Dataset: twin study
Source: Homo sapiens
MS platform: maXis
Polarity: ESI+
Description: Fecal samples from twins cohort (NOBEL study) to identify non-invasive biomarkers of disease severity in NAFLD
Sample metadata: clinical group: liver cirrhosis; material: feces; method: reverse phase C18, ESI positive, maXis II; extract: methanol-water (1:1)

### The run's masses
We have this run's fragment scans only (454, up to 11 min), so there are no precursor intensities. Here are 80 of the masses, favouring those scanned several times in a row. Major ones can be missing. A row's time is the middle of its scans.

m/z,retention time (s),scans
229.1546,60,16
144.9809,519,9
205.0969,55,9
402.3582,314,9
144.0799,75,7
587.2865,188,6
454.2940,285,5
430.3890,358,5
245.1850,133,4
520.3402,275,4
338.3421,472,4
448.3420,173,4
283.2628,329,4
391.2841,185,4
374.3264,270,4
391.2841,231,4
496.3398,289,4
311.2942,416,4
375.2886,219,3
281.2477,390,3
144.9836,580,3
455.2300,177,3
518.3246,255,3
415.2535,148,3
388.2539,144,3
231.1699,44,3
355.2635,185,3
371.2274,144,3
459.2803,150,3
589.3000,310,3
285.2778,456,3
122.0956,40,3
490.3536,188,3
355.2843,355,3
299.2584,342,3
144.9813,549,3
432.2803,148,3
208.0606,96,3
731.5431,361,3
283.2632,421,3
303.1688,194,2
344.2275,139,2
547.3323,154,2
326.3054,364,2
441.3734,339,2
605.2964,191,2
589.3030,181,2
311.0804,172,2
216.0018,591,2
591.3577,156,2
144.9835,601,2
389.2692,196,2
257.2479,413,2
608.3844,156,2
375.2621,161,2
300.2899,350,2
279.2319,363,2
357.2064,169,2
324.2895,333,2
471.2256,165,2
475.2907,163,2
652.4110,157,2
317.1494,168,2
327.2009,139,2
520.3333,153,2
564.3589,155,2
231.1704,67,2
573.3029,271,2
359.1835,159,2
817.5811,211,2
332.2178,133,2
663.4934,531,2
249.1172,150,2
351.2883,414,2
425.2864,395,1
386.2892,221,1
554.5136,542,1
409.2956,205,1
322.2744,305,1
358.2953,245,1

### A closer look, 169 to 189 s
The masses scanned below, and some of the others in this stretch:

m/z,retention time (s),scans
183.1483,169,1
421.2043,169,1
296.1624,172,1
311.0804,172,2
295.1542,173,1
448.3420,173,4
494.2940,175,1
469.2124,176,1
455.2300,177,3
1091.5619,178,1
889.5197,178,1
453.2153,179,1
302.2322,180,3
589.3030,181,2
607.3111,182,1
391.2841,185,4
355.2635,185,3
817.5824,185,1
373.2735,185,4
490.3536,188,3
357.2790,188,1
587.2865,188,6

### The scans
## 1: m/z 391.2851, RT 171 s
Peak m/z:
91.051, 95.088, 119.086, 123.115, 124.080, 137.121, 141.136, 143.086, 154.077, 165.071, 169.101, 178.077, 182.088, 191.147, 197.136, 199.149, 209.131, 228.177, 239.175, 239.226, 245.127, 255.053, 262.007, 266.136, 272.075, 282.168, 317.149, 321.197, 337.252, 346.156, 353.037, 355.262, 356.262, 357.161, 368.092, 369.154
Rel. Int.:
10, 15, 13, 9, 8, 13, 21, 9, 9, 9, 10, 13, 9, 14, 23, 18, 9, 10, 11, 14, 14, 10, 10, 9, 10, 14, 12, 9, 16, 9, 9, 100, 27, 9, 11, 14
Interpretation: Best ion formula, uncertain: C24H39O4+. Much of the strong signal is not assigned to this ion.

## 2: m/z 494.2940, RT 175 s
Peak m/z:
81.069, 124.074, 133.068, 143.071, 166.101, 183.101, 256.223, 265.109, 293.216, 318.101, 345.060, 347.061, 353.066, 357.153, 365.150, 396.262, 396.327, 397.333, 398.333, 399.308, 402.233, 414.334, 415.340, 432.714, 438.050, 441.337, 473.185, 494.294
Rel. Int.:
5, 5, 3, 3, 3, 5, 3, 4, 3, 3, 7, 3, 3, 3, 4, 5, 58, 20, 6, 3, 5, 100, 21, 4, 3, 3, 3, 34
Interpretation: Ion C27H44NO5S+, likely [M+H]+ of C27H43NO5S; structure open.
Peaks: m/z 81.069 C6H9+; m/z 183.101 C10H15O3+; m/z 265.109 C11H21O5S+; m/z 414.334 C27H44NO2+; m/z 494.294 C27H44NO5S+ precursor

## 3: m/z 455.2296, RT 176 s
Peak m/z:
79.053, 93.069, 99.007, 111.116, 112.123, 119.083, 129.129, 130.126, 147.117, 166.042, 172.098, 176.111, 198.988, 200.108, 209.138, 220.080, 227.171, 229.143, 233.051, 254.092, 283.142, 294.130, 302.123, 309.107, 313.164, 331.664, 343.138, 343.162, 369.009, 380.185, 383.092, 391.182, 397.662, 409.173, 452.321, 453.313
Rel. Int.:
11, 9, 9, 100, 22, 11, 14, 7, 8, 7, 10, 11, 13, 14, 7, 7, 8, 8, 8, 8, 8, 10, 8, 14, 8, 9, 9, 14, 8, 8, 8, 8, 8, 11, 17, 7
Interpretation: By mass alone: 111.116 C8H15+, 99.007 C4H3O3+, 93.069 C7H9+, 79.053 C6H7+. No formula scored well. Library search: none.

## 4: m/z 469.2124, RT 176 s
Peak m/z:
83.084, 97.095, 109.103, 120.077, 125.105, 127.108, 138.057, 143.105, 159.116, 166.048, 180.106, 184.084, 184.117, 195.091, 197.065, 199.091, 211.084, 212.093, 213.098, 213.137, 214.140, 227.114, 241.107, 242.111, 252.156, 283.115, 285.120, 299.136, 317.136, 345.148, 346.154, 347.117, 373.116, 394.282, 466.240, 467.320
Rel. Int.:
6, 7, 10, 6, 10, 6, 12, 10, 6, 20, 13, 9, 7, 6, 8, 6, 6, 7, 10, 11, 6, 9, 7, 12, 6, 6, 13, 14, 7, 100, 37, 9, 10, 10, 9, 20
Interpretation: By mass alone: 159.116 C12H15+, 83.084 C6H11+. No formula scored well. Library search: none.

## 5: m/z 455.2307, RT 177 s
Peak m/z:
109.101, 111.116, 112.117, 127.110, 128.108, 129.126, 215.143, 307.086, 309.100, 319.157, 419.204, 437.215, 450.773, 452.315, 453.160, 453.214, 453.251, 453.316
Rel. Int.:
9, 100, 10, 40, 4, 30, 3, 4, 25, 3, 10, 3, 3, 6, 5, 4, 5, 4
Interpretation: By mass alone: 111.116 C8H15+, 109.101 C8H13+. No formula scored well. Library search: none.

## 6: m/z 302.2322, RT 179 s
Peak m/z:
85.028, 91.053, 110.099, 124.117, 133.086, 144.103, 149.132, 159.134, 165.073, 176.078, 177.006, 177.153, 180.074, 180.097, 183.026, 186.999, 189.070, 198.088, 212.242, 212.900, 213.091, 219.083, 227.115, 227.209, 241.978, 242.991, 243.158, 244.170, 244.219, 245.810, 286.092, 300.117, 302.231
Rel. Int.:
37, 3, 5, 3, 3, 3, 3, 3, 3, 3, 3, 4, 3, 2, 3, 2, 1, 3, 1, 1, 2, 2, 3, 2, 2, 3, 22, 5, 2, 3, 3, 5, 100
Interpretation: Best ion formula, uncertain: C16H32NO4+.
Peaks: m/z 85.028 C4H5O2+; m/z 91.053 C7H7+; m/z 149.132 C11H17+; m/z 243.158 C13H23O4+; m/z 302.231 C16H32NO4+ precursor

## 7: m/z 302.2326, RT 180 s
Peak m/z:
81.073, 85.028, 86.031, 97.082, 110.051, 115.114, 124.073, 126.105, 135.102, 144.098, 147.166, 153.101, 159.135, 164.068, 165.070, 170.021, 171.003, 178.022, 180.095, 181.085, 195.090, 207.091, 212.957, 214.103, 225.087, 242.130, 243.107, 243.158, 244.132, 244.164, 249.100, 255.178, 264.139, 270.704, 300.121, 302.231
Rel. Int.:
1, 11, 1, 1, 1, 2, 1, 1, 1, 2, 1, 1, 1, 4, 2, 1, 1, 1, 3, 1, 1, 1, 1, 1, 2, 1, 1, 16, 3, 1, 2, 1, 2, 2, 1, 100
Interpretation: Ion formula C16H32NO4+; adduct and structure open.
Peaks: m/z 85.028 C4H5O2+; m/z 243.158 C13H23O4+; m/z 302.231 C16H32NO4+ precursor

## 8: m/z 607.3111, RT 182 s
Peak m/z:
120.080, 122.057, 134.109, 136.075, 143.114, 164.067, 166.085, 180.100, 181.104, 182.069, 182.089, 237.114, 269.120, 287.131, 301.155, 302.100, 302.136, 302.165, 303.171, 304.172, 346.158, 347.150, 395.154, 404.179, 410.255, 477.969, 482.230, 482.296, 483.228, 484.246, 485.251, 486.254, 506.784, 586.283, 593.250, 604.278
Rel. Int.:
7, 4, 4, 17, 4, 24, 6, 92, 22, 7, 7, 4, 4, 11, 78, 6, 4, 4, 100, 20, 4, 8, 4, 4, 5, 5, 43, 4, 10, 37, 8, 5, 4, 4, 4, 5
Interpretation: Best ion formula, uncertain: C33H43N4O7+. Class: Tetrapyrroles and derivatives.
Ranked candidates for C33H42N4O7 [M+H]+: CCC1=C(C)C(Cc2[nH]c(CC34NC(C=C5NC(=O)C(C)C5CC)=C(C)C3(CCC(=O)O)O4)c(CCC(=O)O)c2C)=NC1=O: 15%; CCC1=C(C)C(Cc2[nH]c(CC3=C(CCC(=O)O)C(=CO)C(C=C4NC(=O)C(C)C4CC)N3)c(CCC(=O)O)c2C)=NC1=O: 5%; C=CC1=C(C)C(Cc2[nH]c(Cc3[nH]c(C=C4NC(=O)C(C)C4CC)c(C)c3CC(O)C(=O)O)c(CCC(=O)O)c2C)NC1=O: 4%; other: 76%
Peaks: m/z 120.080 C8H10N+; m/z 136.075 C8H10NO+; m/z 166.085 C9H12NO2+; m/z 180.100 C10H14NO2+; m/z 301.155 C20H19N3+•; m/z 302.100 C16H16NO5+; m/z 302.136 C17H20NO4+; m/z 303.171 C20H21N3+•; m/z 346.158 C14H24N3O7+; m/z 395.154 C17H23N4O7+; m/z 404.179 C20H26N3O6+; m/z 410.255 C28H32N3+; m/z 482.230 C31H32NO4+; m/z 482.296 C28H40N3O4+; m/z 484.246 C31H34NO4+

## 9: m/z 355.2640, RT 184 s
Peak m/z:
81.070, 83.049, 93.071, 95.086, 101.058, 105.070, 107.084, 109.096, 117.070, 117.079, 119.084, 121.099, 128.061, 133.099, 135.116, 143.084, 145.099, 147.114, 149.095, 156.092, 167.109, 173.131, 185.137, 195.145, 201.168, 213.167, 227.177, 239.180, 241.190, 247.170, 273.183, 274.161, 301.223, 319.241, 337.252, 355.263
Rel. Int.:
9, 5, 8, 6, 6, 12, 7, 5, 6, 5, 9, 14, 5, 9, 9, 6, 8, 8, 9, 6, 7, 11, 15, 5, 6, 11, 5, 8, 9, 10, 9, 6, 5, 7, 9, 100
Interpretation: Best ion formula, uncertain: C24H35O2+.

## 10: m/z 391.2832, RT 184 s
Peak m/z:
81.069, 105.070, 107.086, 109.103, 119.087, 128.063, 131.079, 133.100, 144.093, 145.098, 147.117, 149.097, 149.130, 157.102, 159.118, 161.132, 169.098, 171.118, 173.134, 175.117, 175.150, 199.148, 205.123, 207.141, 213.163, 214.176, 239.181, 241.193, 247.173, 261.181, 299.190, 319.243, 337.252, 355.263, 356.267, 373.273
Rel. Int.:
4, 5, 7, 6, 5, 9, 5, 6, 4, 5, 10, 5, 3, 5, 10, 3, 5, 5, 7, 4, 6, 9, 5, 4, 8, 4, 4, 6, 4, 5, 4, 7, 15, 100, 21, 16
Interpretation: Ion formula C24H39O4+; adduct and structure open. A better scan would help confirm this.
Ranked candidates for C24H38O4 [M+H]+: Apocholic acid, CC(CCC(=O)O)C1CCC2=C3CCC4CC(O)CCC4(C)C3CC(O)C21C: 6%; 3beta,6beta-Dihydroxychol-4-en-24-oic Acid, CC(CCC(=O)O)C1CCC2C3CC(O)C4=CC(O)CCC4(C)C3CCC12C: 4%; 3a,7k-chenodeoxy-cholic-acid, CC(CCC(=O)O)C1CCC2C3C(=O)CC4CC(O)CCC4(C)C3CCC12C: 4%; other: 86%
Peaks: m/z 81.069 C6H9+; m/z 107.086 C8H11+; m/z 133.100 C10H13+; m/z 147.117 C11H15+; m/z 213.163 C16H21+; m/z 241.193 C18H25+; m/z 355.263 C24H35O2+; m/z 373.273 C24H37O3+

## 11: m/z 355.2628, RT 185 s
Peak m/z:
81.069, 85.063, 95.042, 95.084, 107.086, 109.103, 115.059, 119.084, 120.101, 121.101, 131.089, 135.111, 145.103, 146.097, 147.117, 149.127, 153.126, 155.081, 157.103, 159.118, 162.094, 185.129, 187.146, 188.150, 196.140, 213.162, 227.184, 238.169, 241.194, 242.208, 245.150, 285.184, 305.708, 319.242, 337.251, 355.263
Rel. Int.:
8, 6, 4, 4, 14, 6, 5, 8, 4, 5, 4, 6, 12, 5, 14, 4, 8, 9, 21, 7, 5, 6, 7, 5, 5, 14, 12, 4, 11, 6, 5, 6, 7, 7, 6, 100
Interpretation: Neutral losses: H2O to 337.251. By mass alone: 149.127 C6H17N2O2+, 120.101 C5H14NO2+, 119.084 C9H11+, 107.086 C8H11+, 81.069 C6H9+. No formula scored well. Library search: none.

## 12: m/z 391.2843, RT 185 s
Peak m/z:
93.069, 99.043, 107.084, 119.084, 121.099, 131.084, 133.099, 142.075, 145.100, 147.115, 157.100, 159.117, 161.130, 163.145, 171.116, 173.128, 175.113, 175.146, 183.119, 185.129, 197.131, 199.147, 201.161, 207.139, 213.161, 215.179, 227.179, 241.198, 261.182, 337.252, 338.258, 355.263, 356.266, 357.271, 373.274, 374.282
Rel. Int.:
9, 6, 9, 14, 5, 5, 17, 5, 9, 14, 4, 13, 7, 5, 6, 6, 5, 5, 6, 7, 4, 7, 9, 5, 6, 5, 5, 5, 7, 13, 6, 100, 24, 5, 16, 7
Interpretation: Ion formula C24H39O4+; adduct and structure open. A better scan would help confirm this.

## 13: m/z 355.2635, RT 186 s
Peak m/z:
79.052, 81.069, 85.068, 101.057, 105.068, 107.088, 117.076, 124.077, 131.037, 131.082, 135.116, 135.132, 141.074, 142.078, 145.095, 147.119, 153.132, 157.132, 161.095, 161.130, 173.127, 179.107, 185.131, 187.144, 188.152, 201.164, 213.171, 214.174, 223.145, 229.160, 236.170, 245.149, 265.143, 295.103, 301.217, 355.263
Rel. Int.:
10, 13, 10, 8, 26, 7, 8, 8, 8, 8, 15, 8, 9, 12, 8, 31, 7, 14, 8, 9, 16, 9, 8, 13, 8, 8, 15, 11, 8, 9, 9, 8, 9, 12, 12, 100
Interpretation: By mass alone: 135.116 C10H15+, 81.069 C6H9+. No formula scored well. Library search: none.

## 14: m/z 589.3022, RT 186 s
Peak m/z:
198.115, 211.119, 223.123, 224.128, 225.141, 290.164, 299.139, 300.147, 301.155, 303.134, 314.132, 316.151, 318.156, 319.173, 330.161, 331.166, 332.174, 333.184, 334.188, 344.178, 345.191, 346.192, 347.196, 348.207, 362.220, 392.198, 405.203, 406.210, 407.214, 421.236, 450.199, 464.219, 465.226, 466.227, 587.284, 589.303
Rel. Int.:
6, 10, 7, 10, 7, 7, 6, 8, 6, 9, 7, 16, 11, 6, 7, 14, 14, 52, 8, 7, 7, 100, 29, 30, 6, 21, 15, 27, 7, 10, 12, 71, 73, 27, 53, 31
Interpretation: Ion C33H41N4O6+, likely [M+H]+ of C33H40N4O6; structure open. Class: Tetrapyrroles and derivatives.
Ranked candidates for C33H40N4O6 [M+H]+: CC=C1C(=CC2=NC(=Cc3[nH]c(CC4NC(=O)C(CC)=C4C)c(C)c3CCC(=O)O)C(CCC(=O)O)=C2C)NC(=O)C1C (in silico): 10%; other: 90%
Peaks: m/z 223.123 C15H15N2+; m/z 224.128 C12H18NO3+; m/z 290.164 C19H20N3+; m/z 300.147 C20H18N3+; m/z 314.132 C13H20N3O6+; m/z 318.156 C20H20N3O+; m/z 319.173 C16H23N4O3+; m/z 331.166 C23H23O2+; m/z 332.174 C21H22N3O+; m/z 333.184 C23H25O2+; m/z 344.178 C15H26N3O6+; m/z 345.191 C18H25N4O3+; m/z 346.192 C24H26O2+•; m/z 348.207 C24H28O2+•; m/z 362.220 C23H28N3O+; m/z 392.198 C28H26NO+; m/z 405.203 C26H29O4+; m/z 406.210 C24H28N3O3+; m/z 450.199 C25H28N3O5+; m/z 464.219 C31H30NO3+; m/z 589.303 C33H41N4O6+ precursor

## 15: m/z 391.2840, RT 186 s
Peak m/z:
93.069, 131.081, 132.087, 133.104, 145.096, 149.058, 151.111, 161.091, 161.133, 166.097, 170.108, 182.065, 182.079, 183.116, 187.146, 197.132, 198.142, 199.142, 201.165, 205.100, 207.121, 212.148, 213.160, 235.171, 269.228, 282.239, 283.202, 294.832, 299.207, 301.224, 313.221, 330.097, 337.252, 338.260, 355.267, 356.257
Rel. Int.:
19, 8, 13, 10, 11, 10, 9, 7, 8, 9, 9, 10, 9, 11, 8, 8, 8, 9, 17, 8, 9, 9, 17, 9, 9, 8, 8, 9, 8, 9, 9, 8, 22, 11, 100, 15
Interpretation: Ion C24H39O4+, likely [M+H]+ of C24H38O4; structure open.

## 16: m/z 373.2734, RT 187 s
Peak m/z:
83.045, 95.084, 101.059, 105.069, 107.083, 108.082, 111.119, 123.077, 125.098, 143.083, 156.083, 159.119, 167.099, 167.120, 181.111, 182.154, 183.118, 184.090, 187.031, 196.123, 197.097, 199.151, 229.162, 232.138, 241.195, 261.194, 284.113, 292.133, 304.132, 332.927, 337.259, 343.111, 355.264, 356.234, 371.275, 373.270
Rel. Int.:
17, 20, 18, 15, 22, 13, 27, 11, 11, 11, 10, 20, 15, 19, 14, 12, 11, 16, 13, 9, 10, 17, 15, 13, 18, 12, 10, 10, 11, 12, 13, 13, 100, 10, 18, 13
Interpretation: Comes out with scan 15, and together they fit one molecule, C24H38O4, as [M+H]+ there and [M+H-H2O]+ here. That would make the ion C24H37O3+.

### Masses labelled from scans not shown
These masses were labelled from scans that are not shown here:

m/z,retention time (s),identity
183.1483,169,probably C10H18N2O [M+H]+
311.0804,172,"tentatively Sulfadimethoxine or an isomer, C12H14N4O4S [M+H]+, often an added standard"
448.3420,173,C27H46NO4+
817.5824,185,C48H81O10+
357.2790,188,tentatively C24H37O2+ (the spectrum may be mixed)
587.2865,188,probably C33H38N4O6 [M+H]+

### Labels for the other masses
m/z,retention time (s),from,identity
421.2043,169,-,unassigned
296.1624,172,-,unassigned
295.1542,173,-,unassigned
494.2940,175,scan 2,probably C27H43NO5S [M+H]+
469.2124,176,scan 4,unassigned
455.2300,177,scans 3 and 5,unassigned
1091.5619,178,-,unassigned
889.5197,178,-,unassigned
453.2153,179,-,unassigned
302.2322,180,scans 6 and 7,tentatively C16H32NO4+
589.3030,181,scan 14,probably C33H40N4O6 [M+H]+
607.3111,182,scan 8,tentatively C33H43N4O7+
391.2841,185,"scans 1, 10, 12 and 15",probably C24H38O4 [M+H]+
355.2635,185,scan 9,tentatively C24H35O2+
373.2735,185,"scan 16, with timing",probably [M+H-H2O]+ of the molecule that gives 391.2841 (C24H38O4)
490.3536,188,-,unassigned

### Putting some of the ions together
- At 185 s, 2 masses probably come from one molecule, C24H38O4: 391.2841 [M+H]+ and 373.2735 [M+H-H2O]+.